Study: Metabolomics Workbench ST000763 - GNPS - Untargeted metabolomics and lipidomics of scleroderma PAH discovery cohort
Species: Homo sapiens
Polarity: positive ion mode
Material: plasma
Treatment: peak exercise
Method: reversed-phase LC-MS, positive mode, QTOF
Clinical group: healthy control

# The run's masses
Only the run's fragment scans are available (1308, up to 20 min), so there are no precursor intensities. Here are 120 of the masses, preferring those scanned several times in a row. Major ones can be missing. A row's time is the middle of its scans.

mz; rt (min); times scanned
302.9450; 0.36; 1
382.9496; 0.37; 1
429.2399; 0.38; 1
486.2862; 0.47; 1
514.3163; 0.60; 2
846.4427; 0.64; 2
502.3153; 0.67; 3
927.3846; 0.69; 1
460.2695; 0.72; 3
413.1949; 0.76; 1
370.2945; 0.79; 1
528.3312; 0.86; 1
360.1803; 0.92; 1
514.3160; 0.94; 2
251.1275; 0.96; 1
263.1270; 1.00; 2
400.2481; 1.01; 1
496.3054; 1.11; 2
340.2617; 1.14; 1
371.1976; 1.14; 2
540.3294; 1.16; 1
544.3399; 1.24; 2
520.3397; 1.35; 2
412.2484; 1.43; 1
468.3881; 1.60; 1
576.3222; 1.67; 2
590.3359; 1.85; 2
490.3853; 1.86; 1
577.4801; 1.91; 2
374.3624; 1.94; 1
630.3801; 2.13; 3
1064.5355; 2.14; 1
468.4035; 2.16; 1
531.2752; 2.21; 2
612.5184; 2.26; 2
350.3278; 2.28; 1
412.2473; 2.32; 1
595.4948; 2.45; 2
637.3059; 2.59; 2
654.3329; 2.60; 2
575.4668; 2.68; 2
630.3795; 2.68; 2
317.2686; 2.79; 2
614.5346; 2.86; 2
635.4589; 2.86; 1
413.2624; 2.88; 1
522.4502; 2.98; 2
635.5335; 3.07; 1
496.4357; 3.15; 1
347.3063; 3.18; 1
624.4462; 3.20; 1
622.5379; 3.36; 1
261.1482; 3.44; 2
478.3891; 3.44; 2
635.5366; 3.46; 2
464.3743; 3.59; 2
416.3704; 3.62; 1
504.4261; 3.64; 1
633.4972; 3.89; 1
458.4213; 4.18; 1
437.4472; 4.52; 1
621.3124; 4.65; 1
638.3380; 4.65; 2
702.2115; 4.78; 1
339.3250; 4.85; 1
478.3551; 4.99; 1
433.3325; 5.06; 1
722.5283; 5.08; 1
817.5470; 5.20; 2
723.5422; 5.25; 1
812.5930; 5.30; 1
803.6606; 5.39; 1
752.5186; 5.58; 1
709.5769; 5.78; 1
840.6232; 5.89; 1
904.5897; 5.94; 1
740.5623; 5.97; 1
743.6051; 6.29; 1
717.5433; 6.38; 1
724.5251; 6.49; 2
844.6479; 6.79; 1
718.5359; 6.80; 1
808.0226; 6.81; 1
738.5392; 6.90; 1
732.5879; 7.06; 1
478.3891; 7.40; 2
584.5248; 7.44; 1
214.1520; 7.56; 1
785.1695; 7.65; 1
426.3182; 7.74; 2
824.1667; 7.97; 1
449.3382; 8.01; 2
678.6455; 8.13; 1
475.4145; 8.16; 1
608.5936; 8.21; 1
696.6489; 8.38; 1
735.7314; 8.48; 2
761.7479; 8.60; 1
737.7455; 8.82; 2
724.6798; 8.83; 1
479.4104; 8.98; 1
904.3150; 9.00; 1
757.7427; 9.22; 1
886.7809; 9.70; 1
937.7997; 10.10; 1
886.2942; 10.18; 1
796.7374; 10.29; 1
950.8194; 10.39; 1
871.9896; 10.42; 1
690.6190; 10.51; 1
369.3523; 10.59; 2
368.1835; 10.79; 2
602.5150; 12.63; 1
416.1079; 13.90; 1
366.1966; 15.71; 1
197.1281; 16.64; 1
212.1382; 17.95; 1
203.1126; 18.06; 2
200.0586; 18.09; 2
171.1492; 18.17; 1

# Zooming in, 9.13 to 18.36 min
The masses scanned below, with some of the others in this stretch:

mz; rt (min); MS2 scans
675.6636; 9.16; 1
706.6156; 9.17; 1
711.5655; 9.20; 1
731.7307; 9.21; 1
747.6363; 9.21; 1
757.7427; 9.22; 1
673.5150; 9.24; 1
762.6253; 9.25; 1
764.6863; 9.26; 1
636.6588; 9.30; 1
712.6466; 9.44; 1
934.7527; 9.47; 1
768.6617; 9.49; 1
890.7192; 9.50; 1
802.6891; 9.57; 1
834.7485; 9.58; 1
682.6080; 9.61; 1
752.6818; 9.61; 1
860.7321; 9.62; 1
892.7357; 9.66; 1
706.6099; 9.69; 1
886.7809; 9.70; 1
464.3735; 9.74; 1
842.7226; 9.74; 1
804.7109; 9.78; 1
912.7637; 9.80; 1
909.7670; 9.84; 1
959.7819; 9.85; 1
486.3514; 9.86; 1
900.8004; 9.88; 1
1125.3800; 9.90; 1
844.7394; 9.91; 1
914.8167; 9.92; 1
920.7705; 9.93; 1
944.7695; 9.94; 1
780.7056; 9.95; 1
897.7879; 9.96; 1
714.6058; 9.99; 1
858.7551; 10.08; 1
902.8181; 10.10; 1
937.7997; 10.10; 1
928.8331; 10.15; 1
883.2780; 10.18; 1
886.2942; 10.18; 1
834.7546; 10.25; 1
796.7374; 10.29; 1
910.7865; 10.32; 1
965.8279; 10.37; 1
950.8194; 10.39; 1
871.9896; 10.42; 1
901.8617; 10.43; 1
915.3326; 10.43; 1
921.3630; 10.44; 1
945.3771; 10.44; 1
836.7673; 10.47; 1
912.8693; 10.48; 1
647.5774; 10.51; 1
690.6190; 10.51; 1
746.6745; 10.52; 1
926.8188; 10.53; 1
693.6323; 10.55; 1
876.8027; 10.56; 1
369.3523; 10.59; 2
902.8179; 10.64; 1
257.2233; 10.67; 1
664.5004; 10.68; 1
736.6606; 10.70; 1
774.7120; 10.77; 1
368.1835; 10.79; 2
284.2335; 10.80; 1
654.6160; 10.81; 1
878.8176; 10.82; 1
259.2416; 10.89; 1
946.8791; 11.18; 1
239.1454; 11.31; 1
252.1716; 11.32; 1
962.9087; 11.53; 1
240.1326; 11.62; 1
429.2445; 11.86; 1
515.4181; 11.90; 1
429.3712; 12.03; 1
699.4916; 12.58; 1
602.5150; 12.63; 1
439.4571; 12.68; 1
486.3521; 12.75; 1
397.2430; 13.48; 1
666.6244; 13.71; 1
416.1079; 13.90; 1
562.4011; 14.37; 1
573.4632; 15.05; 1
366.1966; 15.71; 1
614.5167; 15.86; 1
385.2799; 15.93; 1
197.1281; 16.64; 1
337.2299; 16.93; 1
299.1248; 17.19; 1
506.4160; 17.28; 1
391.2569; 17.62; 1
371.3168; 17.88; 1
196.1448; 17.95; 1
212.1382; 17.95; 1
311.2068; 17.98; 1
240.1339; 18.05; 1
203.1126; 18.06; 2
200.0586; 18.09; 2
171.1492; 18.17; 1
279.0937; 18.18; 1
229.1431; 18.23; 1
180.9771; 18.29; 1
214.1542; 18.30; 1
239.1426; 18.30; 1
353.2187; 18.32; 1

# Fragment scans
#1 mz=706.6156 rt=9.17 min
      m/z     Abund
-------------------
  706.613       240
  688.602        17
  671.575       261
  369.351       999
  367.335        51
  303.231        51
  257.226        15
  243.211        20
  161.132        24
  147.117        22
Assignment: Lipid CE 20:4;O (C47H76O3, [M+NH4]+); chains and positions are not fixed. Confidence 0.99.
Annotated peaks:
  303.231 C20H31O2+
  367.335 C27H43+
  369.351 C27H45+
  671.575 C47H75O2+
  706.613 C47H80NO3+ precursor

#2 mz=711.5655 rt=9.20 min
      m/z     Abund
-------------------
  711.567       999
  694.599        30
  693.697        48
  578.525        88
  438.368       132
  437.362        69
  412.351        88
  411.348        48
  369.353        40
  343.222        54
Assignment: Comes out with scan 1, and together they fit one molecule, C47H76O3, as [M+NH4]+ there and [M+Na]+ here. That would make the ion C47H76NaO3+.

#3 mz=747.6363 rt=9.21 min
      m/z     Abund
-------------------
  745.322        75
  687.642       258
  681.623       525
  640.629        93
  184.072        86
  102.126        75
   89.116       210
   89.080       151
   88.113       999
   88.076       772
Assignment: By mass alone: 88.113 C5H14N+, 88.076 C4H10NO+. Formula candidates: C42H88N2O6P+, score 0.13.

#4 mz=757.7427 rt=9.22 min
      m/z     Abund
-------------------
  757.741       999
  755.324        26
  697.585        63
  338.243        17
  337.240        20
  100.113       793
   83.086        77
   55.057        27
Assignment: By mass alone: 100.113 C6H14N+, 83.086 C6H11+.

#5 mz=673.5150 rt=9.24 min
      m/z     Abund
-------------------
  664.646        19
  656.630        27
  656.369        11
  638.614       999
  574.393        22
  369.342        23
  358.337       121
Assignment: Likely inorganic or metal-containing ion. This scan alone may not settle the call. Confidence 0.74.

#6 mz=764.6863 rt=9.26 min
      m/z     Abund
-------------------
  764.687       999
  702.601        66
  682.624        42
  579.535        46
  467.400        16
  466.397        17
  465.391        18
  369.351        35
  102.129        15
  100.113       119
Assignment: By mass alone: 102.129 C6H16N+, 100.113 C6H14N+.

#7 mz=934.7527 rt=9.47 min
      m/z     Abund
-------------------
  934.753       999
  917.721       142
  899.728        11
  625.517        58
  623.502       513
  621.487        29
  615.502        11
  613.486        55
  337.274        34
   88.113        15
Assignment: C59H100NO7+; most likely C59H96O7 as [M+NH4]+. No structure assigned. Confidence 0.89. Likely class: Glycerolipids.
Annotated peaks:
  337.274 C21H37O3+
  613.486 C39H65O5+
  621.487 C41H65O4+
  623.502 C41H67O4+
  625.517 C41H69O4+
  917.721 C59H97O7+
  934.753 C59H100NO7+ precursor

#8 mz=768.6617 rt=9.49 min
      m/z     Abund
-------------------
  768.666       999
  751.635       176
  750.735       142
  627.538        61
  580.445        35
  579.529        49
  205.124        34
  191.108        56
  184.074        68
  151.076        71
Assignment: Neutral losses: NH3 to 751.635.

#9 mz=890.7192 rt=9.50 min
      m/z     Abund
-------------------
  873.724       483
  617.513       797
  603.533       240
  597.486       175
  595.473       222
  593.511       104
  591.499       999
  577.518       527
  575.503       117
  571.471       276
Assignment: Ion formula C57H96NO6+; adduct and structure open. Confidence 0.99.
Annotated peaks:
  571.471 C37H63O4+
  575.503 C37H67O4+
  577.518 C37H69O4+
  591.499 C37H67O5+
  595.473 C39H63O4+
  597.486 C39H65O4+
  603.533 C39H71O4+
  617.513 C39H69O5+
  873.724 C57H95NO5+•

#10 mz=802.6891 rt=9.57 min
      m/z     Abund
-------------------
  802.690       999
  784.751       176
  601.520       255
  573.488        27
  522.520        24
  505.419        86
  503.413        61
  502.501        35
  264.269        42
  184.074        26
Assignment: Level 3: TG 47:4 | C50H88O6 | [M+NH4]+.
Annotated peaks:
  264.269 C18H34N+
  502.501 C34H64NO+
  503.413 C32H55O4+
  573.488 C37H65O4+
  601.520 C39H69O4+
  802.690 C50H92NO6+ precursor

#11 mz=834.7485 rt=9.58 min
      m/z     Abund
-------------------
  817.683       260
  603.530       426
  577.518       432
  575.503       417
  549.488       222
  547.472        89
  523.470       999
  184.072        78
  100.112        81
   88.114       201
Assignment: Ion formula probably C52H100NO6+. Confidence 0.63.
Annotated peaks:
  523.470 C33H63O4+
  547.472 C35H63O4+
  549.488 C35H65O4+
  575.503 C37H67O4+
  577.518 C37H69O4+

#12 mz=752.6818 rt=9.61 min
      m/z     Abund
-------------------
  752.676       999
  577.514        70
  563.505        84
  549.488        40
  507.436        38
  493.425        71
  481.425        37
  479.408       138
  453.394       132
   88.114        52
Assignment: Ion formula C46H90NO6+; adduct and structure open. Confidence 1.00. Likely class: Glycerolipids.
Annotated peaks:
  453.394 C28H53O4+
  481.425 C30H57O4+
  493.425 C31H57O4+
  549.488 C35H65O4+
  563.505 C36H67O4+
  752.676 C46H90NO6+ precursor

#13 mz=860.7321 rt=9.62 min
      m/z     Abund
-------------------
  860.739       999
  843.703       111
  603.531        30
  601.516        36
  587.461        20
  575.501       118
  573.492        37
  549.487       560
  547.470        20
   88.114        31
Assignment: C53H98NO7+; most likely C53H94O7 as [M+NH4]+. No structure assigned. This scan alone may not settle the call. Confidence 0.92.
Annotated peaks:
  549.487 C35H65O4+
  573.492 C37H65O4+
  860.739 C53H98NO7+ precursor

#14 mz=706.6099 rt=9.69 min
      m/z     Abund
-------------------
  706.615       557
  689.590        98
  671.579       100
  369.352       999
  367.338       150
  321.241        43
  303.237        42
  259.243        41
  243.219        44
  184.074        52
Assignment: Lipid CE 20:4;O (C47H76O3, [M+NH4]+); chains and positions are not fixed. This scan alone may not settle the call. Confidence 0.90.
Annotated peaks:
  259.243 C19H31+
  367.338 C27H43+
  369.352 C27H45+
  671.579 C47H75O2+
  689.590 C47H77O3+
  706.615 C47H80NO3+ precursor

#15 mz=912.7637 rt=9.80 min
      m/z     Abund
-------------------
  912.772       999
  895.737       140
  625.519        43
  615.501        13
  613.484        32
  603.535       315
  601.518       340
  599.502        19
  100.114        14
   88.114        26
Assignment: Ion formula probably C57H102NO7+.
Annotated peaks:
  599.502 C39H67O4+
  601.518 C39H69O4+
  603.535 C39H71O4+
  613.484 C39H65O5+
  625.519 C41H69O4+
  895.737 C57H99O7+
  912.772 C57H102NO7+ precursor

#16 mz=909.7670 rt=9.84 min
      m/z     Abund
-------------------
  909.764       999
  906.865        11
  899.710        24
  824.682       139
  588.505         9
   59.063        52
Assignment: Ion formula probably C57H101N2O6+. This ion alone may not settle the call.

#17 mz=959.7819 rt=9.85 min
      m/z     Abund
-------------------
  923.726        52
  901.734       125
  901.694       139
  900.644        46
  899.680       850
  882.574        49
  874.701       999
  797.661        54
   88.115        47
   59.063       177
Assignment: Ion formula probably C61H103N2O6+. This ion alone may not settle the call.

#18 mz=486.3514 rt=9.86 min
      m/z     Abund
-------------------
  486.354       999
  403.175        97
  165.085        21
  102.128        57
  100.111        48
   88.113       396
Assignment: By mass alone: 102.128 C6H16N+, 88.113 C5H14N+.

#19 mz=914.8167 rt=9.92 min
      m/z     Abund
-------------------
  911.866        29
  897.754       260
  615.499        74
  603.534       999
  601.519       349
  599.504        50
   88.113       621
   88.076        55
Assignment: Ion formula C58H108NO6+; adduct and structure open. Confidence 0.99.
Annotated peaks:
  599.504 C39H67O4+
  601.519 C39H69O4+
  603.534 C39H71O4+
  615.499 C39H67O5+

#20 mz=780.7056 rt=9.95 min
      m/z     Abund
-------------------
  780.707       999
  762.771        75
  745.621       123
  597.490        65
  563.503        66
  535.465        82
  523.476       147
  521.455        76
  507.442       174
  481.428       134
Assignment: Ion formula C48H94NO6+; adduct and structure open. Confidence 1.00. Likely class: Glycerolipids.
Annotated peaks:
  481.428 C30H57O4+
  507.442 C32H59O4+
  521.455 C33H61O4+
  523.476 C33H63O4+
  563.503 C36H67O4+
  780.707 C48H94NO6+ precursor

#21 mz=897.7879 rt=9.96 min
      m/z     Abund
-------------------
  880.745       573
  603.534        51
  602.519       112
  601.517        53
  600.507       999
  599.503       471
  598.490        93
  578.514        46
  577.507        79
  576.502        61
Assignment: Ion formula probably C58H105O6+. This ion alone may not settle the call.

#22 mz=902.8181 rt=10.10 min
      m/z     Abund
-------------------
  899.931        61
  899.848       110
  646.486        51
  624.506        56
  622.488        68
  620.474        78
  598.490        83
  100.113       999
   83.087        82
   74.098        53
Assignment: Ion formula probably C57H108NO6+. Confidence 0.78.
Annotated peaks:
  83.087 C6H11+

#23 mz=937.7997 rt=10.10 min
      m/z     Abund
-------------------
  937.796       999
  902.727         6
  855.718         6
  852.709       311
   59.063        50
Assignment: Ion formula probably C59H105N2O6+. This ion alone may not settle the call. Confidence 0.67.
Annotated peaks:
  852.709 C54H94NO6+
  937.796 C59H105N2O6+ precursor

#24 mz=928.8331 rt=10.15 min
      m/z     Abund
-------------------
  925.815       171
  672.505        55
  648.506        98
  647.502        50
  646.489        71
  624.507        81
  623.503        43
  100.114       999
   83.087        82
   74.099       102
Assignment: Ion formula probably C59H110NO6+. This scan alone may not settle the call.

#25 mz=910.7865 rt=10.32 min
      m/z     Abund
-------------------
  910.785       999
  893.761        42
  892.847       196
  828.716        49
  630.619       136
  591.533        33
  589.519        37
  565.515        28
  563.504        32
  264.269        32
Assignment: Ion formula C58H104NO6+; adduct and structure open. Confidence 0.99. Likely class: Glycerolipids.
Annotated peaks:
  264.269 C18H34N+
  563.504 C36H67O4+
  589.519 C38H69O4+
  591.533 C38H71O4+
  630.619 C42H80NO2+
  893.761 C58H101O6+
  910.785 C58H104NO6+ precursor

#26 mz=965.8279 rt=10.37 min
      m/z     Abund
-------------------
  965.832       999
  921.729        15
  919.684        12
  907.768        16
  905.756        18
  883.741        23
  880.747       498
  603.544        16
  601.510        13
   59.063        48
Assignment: Ion formula probably C61H109N2O6+. This ion alone may not settle the call.

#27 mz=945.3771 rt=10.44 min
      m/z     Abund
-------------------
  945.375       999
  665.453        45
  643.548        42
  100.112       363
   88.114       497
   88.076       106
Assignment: By mass alone: 100.112 C6H14N+, 88.076 C4H10NO+.

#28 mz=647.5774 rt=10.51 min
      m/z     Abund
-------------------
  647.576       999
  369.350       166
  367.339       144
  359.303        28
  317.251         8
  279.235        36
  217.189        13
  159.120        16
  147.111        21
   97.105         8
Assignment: Ion formula probably C45H75O2+. This scan alone may not settle the call.

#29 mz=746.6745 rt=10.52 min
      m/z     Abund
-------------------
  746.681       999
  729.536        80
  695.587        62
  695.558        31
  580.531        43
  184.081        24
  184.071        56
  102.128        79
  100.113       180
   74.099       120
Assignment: By mass alone: 102.128 C6H16N+, 100.113 C6H14N+.

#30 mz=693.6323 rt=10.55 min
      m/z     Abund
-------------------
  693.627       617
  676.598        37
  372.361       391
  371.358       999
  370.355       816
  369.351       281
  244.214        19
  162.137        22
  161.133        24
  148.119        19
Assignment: Formula candidates: C43H85N2O2S+, score 0.65.

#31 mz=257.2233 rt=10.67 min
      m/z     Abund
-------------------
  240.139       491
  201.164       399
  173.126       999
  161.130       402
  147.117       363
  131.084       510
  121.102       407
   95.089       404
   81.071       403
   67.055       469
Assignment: By mass alone: 121.102 C9H13+, 67.055 C5H7+.

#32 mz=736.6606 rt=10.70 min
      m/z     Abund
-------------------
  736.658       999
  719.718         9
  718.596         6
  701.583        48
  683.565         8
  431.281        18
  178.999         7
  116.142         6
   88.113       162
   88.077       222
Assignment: By mass alone: 88.113 C5H14N+, 88.077 C4H10NO+. Formula candidates: C49H86NO3+, score 0.65.

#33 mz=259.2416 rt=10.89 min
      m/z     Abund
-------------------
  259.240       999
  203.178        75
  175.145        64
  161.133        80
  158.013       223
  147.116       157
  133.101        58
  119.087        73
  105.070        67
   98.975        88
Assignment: By mass alone: 161.133 C12H17+, 105.070 C8H9+.

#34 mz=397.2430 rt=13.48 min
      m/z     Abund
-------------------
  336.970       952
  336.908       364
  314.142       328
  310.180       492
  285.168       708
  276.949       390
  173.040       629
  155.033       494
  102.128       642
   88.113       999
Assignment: By mass alone: 102.128 C6H16N+.

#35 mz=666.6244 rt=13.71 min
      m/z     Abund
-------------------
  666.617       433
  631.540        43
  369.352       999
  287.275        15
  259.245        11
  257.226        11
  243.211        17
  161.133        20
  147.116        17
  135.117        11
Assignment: C45H80NO2+; most likely C45H76O2 as [M+NH4]+. No structure assigned. Confidence 0.99.
Annotated peaks:
  369.352 C27H45+
  666.617 C45H80NO2+ precursor

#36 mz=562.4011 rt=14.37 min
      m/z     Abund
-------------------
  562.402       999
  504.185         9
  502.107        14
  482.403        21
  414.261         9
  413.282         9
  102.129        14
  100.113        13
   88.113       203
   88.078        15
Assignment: By mass alone: 100.113 C6H14N+, 88.113 C5H14N+.

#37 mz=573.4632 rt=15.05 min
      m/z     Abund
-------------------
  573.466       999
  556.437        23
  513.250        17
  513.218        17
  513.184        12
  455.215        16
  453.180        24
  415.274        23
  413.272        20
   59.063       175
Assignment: Neutral losses: NH3 to 556.437.

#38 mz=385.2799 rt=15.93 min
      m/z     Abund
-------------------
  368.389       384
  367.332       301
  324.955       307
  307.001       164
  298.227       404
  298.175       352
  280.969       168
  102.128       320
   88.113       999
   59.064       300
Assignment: By mass alone: 102.128 C6H16N+, 88.113 C5H14N+.

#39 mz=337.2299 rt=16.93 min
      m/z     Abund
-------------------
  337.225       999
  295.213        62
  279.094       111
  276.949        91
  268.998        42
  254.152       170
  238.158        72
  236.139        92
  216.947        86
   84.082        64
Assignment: Not annotated.

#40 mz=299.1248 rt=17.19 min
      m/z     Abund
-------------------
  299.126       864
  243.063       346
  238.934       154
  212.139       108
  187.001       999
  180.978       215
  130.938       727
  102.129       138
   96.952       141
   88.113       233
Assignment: Neutral losses: C4H8 to 243.063. By mass alone: 102.129 C6H16N+.

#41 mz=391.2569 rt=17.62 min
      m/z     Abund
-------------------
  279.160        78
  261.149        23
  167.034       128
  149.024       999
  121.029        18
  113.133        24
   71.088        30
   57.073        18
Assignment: Formula candidates: C22H35N2O4+, score 0.22.

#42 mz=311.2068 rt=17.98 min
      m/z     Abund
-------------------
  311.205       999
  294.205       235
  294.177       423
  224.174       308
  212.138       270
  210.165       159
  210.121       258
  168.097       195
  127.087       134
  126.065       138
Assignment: By mass alone: 127.087 C6H11N2O+.

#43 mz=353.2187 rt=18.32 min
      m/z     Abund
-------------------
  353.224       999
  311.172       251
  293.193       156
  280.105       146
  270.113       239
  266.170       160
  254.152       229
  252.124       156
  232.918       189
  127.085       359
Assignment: Neutral losses: C3H6 to 311.172.

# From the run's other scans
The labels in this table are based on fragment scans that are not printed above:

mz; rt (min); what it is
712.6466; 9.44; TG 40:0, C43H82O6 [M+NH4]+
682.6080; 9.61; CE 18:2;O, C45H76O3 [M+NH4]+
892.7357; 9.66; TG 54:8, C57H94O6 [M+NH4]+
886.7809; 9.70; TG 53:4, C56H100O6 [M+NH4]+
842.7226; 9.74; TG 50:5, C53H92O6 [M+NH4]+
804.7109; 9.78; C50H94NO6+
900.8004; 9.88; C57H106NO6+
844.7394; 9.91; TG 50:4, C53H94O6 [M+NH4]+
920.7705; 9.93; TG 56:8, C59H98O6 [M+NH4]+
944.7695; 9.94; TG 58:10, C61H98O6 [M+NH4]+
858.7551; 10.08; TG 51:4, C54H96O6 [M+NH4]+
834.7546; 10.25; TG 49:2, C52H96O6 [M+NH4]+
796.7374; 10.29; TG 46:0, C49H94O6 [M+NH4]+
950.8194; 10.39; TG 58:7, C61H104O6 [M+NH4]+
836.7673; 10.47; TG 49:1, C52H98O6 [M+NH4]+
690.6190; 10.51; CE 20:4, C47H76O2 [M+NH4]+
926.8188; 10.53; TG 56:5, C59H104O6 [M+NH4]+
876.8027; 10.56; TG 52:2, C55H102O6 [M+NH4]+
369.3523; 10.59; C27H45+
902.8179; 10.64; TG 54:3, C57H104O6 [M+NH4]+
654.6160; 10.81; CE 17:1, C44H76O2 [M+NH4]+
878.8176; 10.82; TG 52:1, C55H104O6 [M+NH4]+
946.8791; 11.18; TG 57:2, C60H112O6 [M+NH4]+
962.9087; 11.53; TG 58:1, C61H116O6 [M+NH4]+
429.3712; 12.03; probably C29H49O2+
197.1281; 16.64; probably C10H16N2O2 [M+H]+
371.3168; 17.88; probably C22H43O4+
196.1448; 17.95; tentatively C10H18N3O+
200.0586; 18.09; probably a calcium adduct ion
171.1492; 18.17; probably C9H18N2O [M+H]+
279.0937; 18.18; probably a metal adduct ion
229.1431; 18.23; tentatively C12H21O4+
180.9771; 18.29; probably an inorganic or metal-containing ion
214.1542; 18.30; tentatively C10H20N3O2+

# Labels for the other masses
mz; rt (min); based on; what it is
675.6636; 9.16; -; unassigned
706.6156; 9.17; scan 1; CE 20:4;O, C47H76O3 [M+NH4]+
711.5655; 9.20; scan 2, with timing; probably [M+Na]+ of the molecule that gives 706.6156 (CE 20:4;O)
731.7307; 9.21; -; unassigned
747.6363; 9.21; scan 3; unassigned
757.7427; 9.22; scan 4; unassigned
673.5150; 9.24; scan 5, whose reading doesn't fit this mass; unassigned
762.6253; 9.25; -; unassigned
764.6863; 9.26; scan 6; unassigned
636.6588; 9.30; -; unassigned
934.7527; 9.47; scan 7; probably C59H96O7 [M+NH4]+
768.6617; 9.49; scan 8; unassigned
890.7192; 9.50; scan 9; C57H96NO6+
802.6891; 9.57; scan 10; TG 47:4, C50H88O6 [M+NH4]+
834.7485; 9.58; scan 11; tentatively C52H100NO6+
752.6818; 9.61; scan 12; C46H90NO6+
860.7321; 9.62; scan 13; probably C53H94O7 [M+NH4]+
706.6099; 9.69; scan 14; likely CE 20:4;O, C47H76O3 [M+NH4]+
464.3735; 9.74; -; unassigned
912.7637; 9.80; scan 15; tentatively C57H102NO7+
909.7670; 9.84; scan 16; tentatively C57H101N2O6+
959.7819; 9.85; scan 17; tentatively C61H103N2O6+
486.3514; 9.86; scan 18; unassigned
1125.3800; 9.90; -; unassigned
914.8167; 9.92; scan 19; C58H108NO6+
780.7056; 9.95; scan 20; C48H94NO6+
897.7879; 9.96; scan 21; tentatively C58H105O6+
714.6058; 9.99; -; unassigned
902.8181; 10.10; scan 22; tentatively C57H108NO6+
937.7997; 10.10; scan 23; tentatively C59H105N2O6+
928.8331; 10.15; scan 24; tentatively C59H110NO6+
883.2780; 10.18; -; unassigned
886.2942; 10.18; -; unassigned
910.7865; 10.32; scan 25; C58H104NO6+
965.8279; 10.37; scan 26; tentatively C61H109N2O6+
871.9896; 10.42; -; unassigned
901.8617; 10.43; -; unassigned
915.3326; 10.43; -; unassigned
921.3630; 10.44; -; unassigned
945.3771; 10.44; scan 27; unassigned
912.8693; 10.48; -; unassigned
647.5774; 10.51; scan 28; tentatively C45H75O2+
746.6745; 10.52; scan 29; unassigned
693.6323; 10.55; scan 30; unassigned
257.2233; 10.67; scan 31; unassigned
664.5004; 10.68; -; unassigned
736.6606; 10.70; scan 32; unassigned
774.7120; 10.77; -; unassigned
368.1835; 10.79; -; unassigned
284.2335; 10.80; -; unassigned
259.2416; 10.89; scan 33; unassigned
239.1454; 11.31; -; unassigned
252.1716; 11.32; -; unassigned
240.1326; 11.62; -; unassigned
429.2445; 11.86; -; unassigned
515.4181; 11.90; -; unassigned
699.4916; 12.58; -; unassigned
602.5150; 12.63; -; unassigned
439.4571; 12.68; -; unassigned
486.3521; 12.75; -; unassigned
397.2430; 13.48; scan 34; unassigned
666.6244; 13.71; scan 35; probably C45H76O2 [M+NH4]+
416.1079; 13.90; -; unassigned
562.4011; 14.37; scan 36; unassigned
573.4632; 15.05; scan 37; unassigned
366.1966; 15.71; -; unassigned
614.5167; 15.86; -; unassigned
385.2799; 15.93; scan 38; unassigned
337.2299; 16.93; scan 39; unassigned
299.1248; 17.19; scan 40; unassigned
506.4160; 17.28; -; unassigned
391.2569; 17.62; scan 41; unassigned
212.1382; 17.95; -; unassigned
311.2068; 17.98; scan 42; unassigned
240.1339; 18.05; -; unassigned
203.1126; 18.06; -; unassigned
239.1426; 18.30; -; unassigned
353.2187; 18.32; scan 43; unassigned

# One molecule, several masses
- At 9.17 min, 2 masses probably come from one molecule, CE 20:4;O (C47H76O3): 706.6156 [M+NH4]+ and 711.5655 [M+Na]+.